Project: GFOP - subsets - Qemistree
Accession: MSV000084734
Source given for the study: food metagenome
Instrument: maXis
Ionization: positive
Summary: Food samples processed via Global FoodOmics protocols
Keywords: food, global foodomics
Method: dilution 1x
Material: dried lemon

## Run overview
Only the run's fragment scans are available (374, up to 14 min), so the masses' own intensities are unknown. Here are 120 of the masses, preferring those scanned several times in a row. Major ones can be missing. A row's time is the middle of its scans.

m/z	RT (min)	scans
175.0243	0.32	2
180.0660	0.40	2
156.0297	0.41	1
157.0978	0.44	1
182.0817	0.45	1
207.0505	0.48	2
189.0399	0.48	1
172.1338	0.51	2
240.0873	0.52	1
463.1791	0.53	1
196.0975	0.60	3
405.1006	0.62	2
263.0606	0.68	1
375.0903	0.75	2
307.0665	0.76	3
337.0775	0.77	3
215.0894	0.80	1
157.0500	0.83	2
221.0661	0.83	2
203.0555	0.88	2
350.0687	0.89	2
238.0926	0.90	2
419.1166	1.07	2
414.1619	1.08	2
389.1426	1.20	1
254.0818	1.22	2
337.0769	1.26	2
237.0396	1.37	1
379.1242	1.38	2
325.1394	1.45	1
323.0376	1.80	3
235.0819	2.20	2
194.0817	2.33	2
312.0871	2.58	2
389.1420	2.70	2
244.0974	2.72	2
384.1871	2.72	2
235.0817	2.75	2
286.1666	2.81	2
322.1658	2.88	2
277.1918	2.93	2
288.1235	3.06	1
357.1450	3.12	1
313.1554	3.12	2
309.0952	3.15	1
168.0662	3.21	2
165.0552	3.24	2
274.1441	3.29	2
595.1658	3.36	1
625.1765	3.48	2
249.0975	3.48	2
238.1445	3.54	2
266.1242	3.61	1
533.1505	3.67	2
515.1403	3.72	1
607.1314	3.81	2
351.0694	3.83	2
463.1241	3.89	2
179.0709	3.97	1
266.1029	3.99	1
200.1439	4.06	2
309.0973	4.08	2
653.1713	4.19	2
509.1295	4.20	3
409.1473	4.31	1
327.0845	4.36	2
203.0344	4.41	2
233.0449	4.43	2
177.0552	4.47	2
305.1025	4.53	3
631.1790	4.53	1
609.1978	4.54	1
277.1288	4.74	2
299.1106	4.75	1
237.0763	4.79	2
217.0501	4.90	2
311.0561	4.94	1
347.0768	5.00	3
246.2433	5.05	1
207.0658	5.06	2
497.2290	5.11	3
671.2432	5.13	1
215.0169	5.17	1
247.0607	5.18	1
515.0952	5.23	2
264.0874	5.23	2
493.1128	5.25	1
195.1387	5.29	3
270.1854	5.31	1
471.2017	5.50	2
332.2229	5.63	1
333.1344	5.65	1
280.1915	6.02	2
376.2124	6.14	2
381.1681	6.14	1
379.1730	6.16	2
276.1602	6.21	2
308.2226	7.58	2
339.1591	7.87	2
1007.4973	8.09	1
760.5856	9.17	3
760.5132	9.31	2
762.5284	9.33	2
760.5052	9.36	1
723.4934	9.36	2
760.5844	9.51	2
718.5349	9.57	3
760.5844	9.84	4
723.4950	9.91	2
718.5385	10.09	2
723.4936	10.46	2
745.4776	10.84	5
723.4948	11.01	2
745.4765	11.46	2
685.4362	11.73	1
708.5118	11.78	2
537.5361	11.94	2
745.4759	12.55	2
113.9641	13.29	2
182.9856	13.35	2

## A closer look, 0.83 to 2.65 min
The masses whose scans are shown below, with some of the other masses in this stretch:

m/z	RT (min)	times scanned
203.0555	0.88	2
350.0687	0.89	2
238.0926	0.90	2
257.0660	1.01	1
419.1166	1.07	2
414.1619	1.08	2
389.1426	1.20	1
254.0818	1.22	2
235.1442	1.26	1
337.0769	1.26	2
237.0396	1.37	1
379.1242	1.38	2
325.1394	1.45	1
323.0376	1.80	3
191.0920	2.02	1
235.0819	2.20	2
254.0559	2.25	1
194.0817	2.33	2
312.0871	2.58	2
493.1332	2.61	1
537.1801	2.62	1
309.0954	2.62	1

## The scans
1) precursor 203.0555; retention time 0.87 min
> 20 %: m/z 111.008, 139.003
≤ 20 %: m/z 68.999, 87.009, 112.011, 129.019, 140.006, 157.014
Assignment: Likely formula C8H10O6 ([M+H]+, ion C8H11O6+). (p = 0.90). Class: Carboxylic acids and derivatives.
Peaks:
m/z 111.008 C5H3O3+

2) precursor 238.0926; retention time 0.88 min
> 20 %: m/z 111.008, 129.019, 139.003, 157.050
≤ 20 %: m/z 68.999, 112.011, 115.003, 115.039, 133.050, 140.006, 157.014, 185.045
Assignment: Likely formula C8H12O7 ([M+NH4]+, ion C8H16NO7+). (p = 1.00). Class: Carboxylic acids and derivatives.
Peaks:
m/z 111.008 C5H3O3+
m/z 115.039 C5H7O3+
m/z 129.019 C5H5O4+
m/z 133.050 C5H9O4+
m/z 157.014 C6H5O5+
m/z 157.050 C7H9O4+
m/z 185.045 C8H9O5+
Candidates for C8H12O7 [M+NH4]+, with the chance of each:
2-(2-ethoxy-2-oxoethyl)-2-hydroxybutanedioic acid, CCOC(=O)CC(O)(CC(=O)O)C(=O)O: 0.24
3-ethoxycarbonyl-3-hydroxypentanedioic acid, CCOC(=O)C(O)(CC(=O)O)CC(=O)O: 0.06
other: 0.70

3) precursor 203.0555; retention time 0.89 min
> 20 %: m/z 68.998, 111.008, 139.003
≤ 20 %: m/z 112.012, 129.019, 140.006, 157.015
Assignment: Elutes with scan 2, and the two masses fit one molecule, C8H12O7, as [M+NH4]+ there and [M+H-H2O]+ here. That would make the ion C8H11O6+.
Peaks:
m/z 68.998 C3HO2+
m/z 111.008 C5H3O3+
m/z 129.019 C5H5O4+

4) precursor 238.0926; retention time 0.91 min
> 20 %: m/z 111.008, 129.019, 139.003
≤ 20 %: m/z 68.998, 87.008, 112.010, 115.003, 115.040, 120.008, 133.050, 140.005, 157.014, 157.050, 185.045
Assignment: Likely formula C8H12O7 ([M+NH4]+, ion C8H16NO7+). (p = 1.00). Class: Carboxylic acids and derivatives.
Peaks:
m/z 68.998 C3HO2+
m/z 111.008 C5H3O3+
m/z 115.040 C5H7O3+
m/z 129.019 C5H5O4+
m/z 133.050 C5H9O4+
m/z 157.014 C6H5O5+
m/z 157.050 C7H9O4+
m/z 185.045 C8H9O5+
Candidates for C8H12O7 [M+NH4]+, with the chance of each:
2-(2-ethoxy-2-oxoethyl)-2-hydroxybutanedioic acid, CCOC(=O)CC(O)(CC(=O)O)C(=O)O: 0.24
3-ethoxycarbonyl-3-hydroxypentanedioic acid, CCOC(=O)C(O)(CC(=O)O)CC(=O)O: 0.06
other: 0.70

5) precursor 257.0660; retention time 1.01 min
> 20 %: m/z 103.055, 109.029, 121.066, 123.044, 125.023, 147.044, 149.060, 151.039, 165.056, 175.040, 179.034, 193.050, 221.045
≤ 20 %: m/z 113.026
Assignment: Likely formula C11H12O7 ([M+H]+, ion C11H13O7+). (p = 0.93).
Peaks:
m/z 103.055 C8H7+
m/z 109.029 C6H5O2+
m/z 121.066 C8H9O+
m/z 123.044 C7H7O2+
m/z 125.023 C6H5O3+
m/z 147.044 C9H7O2+
m/z 149.060 C9H9O2+
m/z 151.039 C8H7O3+
m/z 165.056 C9H9O3+
m/z 175.040 C10H7O3+
m/z 179.034 C9H7O4+
m/z 193.050 C10H9O4+
m/z 221.045 C11H9O5+

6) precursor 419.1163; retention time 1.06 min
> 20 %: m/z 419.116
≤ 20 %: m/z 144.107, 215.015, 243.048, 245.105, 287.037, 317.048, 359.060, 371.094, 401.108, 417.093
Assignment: The ion is C15H24NaO12+. Another ion of the same compound would help confirm this.

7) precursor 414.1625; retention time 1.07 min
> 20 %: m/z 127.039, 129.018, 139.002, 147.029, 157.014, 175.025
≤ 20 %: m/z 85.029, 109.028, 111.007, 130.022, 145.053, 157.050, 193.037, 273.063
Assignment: Likely formula C15H24O12 ([M+NH4]+, ion C15H28NO12+). (p = 0.98).
Peaks:
m/z 85.029 C4H5O2+
m/z 109.028 C6H5O2+
m/z 111.007 C5H3O3+
m/z 127.039 C6H7O3+
m/z 129.018 C5H5O4+
m/z 147.029 C5H7O5+
m/z 157.014 C6H5O5+
m/z 157.050 C7H9O4+
m/z 175.025 C6H7O6+

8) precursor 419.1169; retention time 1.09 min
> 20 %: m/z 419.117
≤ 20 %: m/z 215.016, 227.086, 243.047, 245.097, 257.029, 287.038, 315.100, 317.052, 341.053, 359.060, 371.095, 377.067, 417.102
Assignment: Comes out with scan 7, and together they fit one molecule, C15H24O12, as [M+NH4]+ there and [M+Na]+ here. The ion is then C15H24NaO12+.
Peaks:
m/z 215.016 C6H8NaO7+
m/z 257.029 C8H10NaO8+
m/z 287.038 C9H12NaO9+
m/z 317.052 C12H13O10+
m/z 359.060 C12H16NaO11+
m/z 371.095 C14H20NaO10+
m/z 419.117 C15H24NaO12+ (precursor)

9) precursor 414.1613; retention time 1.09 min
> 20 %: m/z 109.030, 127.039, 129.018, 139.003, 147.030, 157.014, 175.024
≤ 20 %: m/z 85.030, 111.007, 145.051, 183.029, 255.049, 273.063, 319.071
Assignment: Likely formula C15H24O12 ([M+NH4]+, ion C15H28NO12+). (p = 0.97).
Peaks:
m/z 109.030 C6H5O2+
m/z 111.007 C5H3O3+
m/z 127.039 C6H7O3+
m/z 129.018 C5H5O4+
m/z 145.051 C6H9O4+
m/z 147.030 C5H7O5+
m/z 157.014 C6H5O5+
m/z 175.024 C6H7O6+
m/z 183.029 C8H7O5+

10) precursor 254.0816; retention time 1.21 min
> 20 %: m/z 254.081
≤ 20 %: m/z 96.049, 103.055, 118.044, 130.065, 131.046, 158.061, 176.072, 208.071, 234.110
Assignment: The ion is C15H12NO3+. (p = 0.95).
Peaks:
m/z 103.055 C8H7+
m/z 130.065 C9H8N+
m/z 158.061 C10H8NO+
m/z 254.081 C15H12NO3+ (precursor)

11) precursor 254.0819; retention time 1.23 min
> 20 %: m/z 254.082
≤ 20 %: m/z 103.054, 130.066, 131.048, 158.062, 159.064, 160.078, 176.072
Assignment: By mass alone: 130.066 C9H8N+, 103.054 C8H7+. Formula: undetermined. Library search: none.

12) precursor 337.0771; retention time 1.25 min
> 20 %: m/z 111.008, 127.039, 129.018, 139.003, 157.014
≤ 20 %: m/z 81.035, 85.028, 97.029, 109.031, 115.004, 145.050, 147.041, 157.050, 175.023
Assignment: The ion is C12H17O11+. (p = 0.99).
Peaks:
m/z 85.028 C4H5O2+
m/z 97.029 C5H5O2+
m/z 111.008 C5H3O3+
m/z 127.039 C6H7O3+
m/z 129.018 C5H5O4+
m/z 145.050 C6H9O4+
m/z 157.014 C6H5O5+
m/z 157.050 C7H9O4+
m/z 175.023 C6H7O6+

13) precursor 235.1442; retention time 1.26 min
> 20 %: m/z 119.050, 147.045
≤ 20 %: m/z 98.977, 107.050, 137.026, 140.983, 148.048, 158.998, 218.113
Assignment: Likely formula C13H18N2O2 ([M+H]+, ion C13H19N2O2+). (p = 0.97). Class: Cinnamic acids and derivatives.
Peaks:
m/z 107.050 C7H7O+
m/z 119.050 C8H7O+
m/z 147.045 C9H7O2+

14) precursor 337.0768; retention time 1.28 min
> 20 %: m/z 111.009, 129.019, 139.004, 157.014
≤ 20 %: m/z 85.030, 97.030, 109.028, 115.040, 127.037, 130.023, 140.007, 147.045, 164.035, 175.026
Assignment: The ion is C12H17O11+. (p = 0.99).
Peaks:
m/z 109.028 C6H5O2+
m/z 111.009 C5H3O3+
m/z 115.040 C5H7O3+
m/z 129.019 C5H5O4+
m/z 147.045 C9H7O2+
m/z 157.014 C6H5O5+

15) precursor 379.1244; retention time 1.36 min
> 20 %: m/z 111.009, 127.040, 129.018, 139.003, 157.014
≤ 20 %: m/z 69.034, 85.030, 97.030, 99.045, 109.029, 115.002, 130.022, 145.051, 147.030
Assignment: Ion formula probably C15H23O11+. (p = 0.69).
Peaks:
m/z 69.034 C4H5O+
m/z 99.045 C5H7O2+
m/z 109.029 C6H5O2+
m/z 111.009 C5H3O3+
m/z 115.002 C4H3O4+
m/z 127.040 C6H7O3+
m/z 129.018 C5H5O4+
m/z 145.051 C6H9O4+
m/z 147.030 C5H7O5+
m/z 157.014 C6H5O5+

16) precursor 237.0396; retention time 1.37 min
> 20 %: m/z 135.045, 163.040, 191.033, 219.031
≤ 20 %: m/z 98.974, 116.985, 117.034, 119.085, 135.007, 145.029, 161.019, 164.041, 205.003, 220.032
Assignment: Ion formula probably C11H9O6+. This spectrum alone may not be enough to confirm it. (p = 0.64).
Peaks:
m/z 117.034 C8H5O+
m/z 135.045 C8H7O2+
m/z 145.029 C9H5O2+
m/z 163.040 C9H7O3+

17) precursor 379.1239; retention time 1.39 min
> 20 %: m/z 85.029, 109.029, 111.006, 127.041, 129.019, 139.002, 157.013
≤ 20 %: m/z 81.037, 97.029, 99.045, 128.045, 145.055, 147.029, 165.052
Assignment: Ion formula probably C15H23O11+. (p = 0.69).
Peaks:
m/z 85.029 C4H5O2+
m/z 97.029 C5H5O2+
m/z 99.045 C5H7O2+
m/z 109.029 C6H5O2+
m/z 129.019 C5H5O4+
m/z 147.029 C5H7O5+
m/z 157.013 C6H5O5+

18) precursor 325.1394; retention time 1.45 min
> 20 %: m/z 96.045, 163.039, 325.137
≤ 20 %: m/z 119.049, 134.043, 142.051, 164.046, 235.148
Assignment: By mass alone: 142.051 C6H8NO3+, 96.045 C5H6NO+. Formula: undetermined. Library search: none.

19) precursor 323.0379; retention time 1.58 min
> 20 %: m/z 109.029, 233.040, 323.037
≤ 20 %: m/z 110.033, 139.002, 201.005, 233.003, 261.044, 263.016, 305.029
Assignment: Mass differences fit C2H4O2 to 263.016. By mass alone: 109.029 C6H5O2+. Formula: undetermined. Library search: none.

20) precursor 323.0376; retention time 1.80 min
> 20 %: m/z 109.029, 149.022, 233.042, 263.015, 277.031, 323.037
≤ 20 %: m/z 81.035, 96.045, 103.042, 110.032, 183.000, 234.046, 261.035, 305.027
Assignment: Mass differences fit H2O to 305.027. By mass alone: 109.029 C6H5O2+, 96.045 C5H6NO+. Formula: undetermined. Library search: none.

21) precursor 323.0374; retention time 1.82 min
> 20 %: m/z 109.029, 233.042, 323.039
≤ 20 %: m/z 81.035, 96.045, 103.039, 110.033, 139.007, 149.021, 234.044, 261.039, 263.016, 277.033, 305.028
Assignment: Likely formula C12H12O9 ([M+Na]+, ion C12H12NaO9+). (p = 0.92). Class: Carboxylic acids and derivatives.
Peaks:
m/z 109.029 C6H5O2+
m/z 149.021 C6H6NaO3+
m/z 233.042 C10H10NaO5+
m/z 261.039 C11H10NaO6+
m/z 263.016 C10H8NaO7+
m/z 277.033 C11H10NaO7+
m/z 305.028 C12H10NaO8+
m/z 323.039 C12H12NaO9+ (precursor)
Candidates for C12H12O9 [M+Na]+, with the chance of each:
Mumefural, O=Cc1ccc(COC(=O)CC(O)(CC(=O)O)C(=O)O)o1: 0.43
O=Cc1ccc(COC(=O)C(O)(CC(=O)O)CC(=O)O)o1: 0.05
other: 0.52

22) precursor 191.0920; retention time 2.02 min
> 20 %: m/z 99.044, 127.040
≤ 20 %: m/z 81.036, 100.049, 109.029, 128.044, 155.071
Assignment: Likely formula C8H14O5 ([M+H]+, ion C8H15O5+). (p = 0.72).
Peaks:
m/z 99.044 C5H7O2+
m/z 109.029 C6H5O2+
m/z 127.040 C6H7O3+
m/z 155.071 C8H11O3+

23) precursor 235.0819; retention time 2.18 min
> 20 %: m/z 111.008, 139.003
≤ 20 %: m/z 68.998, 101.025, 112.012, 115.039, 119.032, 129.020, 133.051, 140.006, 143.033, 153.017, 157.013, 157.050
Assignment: Likely formula C9H14O7 ([M+H]+, ion C9H15O7+). This scan alone may not settle the call. (p = 0.93).
Peaks:
m/z 68.998 C3HO2+
m/z 111.008 C5H3O3+
m/z 157.013 C6H5O5+
m/z 157.050 C7H9O4+
Candidates for C9H14O7 [M+H]+, with the chance of each:
Trimethyl citrate, COC(=O)CC(O)(CC(=O)OC)C(=O)OC: 0.07
3-ethoxycarbonyl-3-hydroxy-5-methoxy-5-oxopentanoic acid, CCOC(=O)C(O)(CC(=O)O)CC(=O)OC: 0.05
other: 0.88

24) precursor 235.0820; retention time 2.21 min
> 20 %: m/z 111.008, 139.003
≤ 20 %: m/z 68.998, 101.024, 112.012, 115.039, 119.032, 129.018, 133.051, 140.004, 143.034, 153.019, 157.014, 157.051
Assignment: Likely formula C9H14O7 ([M+H]+, ion C9H15O7+). (p = 0.98).
Peaks:
m/z 101.024 C4H5O3+
m/z 111.008 C5H3O3+
m/z 129.018 C5H5O4+
m/z 133.051 C5H9O4+
m/z 143.034 C6H7O4+
m/z 157.014 C6H5O5+
m/z 157.051 C7H9O4+
Candidates for C9H14O7 [M+H]+, with the chance of each:
Trimethyl citrate, COC(=O)CC(O)(CC(=O)OC)C(=O)OC: 0.08
3-ethoxycarbonyl-3-hydroxy-5-methoxy-5-oxopentanoic acid, CCOC(=O)C(O)(CC(=O)O)CC(=O)OC: 0.06
other: 0.86

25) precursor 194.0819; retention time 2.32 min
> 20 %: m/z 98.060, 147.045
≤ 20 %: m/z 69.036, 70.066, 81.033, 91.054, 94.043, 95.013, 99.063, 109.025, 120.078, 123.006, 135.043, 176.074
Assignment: Tentatively 1-[2-(furan-2-yl)-2-oxoethyl]pyrrolidin-2-one, O=C(CN1CCCC1=O)c1ccco1 (C10H11NO3, [M+H]+). (p = 0.62).
Peaks:
m/z 70.066 C4H8N+
m/z 81.033 C5H5O+
m/z 91.054 C7H7+
m/z 95.013 C5H3O2+
m/z 98.060 C5H8NO+
m/z 147.045 C9H7O2+
Candidates for C10H11NO3 [M+H]+, with the chance of each:
1-[2-(furan-2-yl)-2-oxoethyl]pyrrolidin-2-one, O=C(CN1CCCC1=O)c1ccco1: 0.62
other: 0.38

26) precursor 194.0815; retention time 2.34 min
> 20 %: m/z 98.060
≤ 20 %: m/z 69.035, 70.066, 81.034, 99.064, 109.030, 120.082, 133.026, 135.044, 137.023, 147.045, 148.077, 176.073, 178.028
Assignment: Likely formula C10H11NO3 ([M+H]+, ion C10H12NO3+). (p = 0.99).
Peaks:
m/z 70.066 C4H8N+
m/z 81.034 C5H5O+
m/z 98.060 C5H8NO+
m/z 120.082 C8H10N+
m/z 135.044 C8H7O2+
m/z 137.023 C7H5O3+
m/z 147.045 C9H7O2+
Candidates for C10H11NO3 [M+H]+, with the chance of each:
1-[2-(furan-2-yl)-2-oxoethyl]pyrrolidin-2-one, O=C(CN1CCCC1=O)c1ccco1: 0.39
5-[(2-oxopyrrolidin-1-yl)methyl]furan-2-carbaldehyde, O=Cc1ccc(CN2CCCC2=O)o1: 0.04
other: 0.57

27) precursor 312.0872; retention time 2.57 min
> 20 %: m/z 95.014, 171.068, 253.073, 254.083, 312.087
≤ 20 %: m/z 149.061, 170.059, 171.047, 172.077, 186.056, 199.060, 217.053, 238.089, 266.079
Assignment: Ion formula probably C17H14NO5+. (p = 0.73).
Peaks:
m/z 95.014 C5H3O2+
m/z 149.061 C9H9O2+
m/z 171.068 C11H9NO+•
m/z 186.056 C11H8NO2+
m/z 253.073 C15H11NO3+•
m/z 254.083 C15H12NO3+
m/z 312.087 C17H14NO5+ (precursor)
Candidates for C17H13NO5 [M+H]+, with the chance of each:
O=C(O)COc1ccc(NC(=O)c2ccco2)c2ccccc12 (in silico): 0.12
other: 0.88

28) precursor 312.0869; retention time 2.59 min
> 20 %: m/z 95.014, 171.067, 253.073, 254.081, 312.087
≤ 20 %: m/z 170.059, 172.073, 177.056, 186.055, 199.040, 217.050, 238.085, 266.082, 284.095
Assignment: Mass differences fit CH2O2 to 266.082, C2H8NO4P to 171.067. By mass alone: 95.014 C5H3O2+. Formula: undetermined. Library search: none.

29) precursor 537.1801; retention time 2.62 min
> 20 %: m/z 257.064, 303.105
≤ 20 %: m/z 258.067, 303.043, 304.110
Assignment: Formula: undetermined. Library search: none.

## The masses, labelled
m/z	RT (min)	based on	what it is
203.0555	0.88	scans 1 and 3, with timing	probably [M+H-H2O]+ of the molecule that gives 238.0926 (C8H12O7)
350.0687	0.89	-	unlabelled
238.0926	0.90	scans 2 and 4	probably C8H12O7 [M+NH4]+
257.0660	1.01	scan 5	probably C11H12O7 [M+H]+
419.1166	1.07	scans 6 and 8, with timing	probably [M+Na]+ of the molecule that gives 414.1619 (C15H24O12)
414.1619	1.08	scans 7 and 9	probably C15H24O12 [M+NH4]+
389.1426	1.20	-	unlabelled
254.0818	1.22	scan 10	C15H12NO3+
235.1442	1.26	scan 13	probably C13H18N2O2 [M+H]+
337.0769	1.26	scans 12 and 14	C12H17O11+
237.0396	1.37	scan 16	tentatively C11H9O6+
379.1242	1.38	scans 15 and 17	tentatively C15H23O11+
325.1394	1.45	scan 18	unlabelled
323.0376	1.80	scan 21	probably C12H12O9 [M+Na]+
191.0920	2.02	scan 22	probably C8H14O5 [M+H]+
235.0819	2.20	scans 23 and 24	probably C9H14O7 [M+H]+
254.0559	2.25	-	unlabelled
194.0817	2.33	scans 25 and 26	tentatively 1-[2-(furan-2-yl)-2-oxoethyl]pyrrolidin-2-one, C10H11NO3 [M+H]+
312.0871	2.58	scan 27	tentatively C17H14NO5+
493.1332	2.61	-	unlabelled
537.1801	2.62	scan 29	unlabelled
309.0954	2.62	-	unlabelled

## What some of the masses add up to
- At 0.90 min, 2 masses probably come from one molecule, C8H12O7: 238.0926 [M+NH4]+ and 203.0555 [M+H-H2O]+.
- At 1.08 min, 2 masses probably come from one molecule, C15H24O12: 414.1619 [M+NH4]+ and 419.1166 [M+Na]+.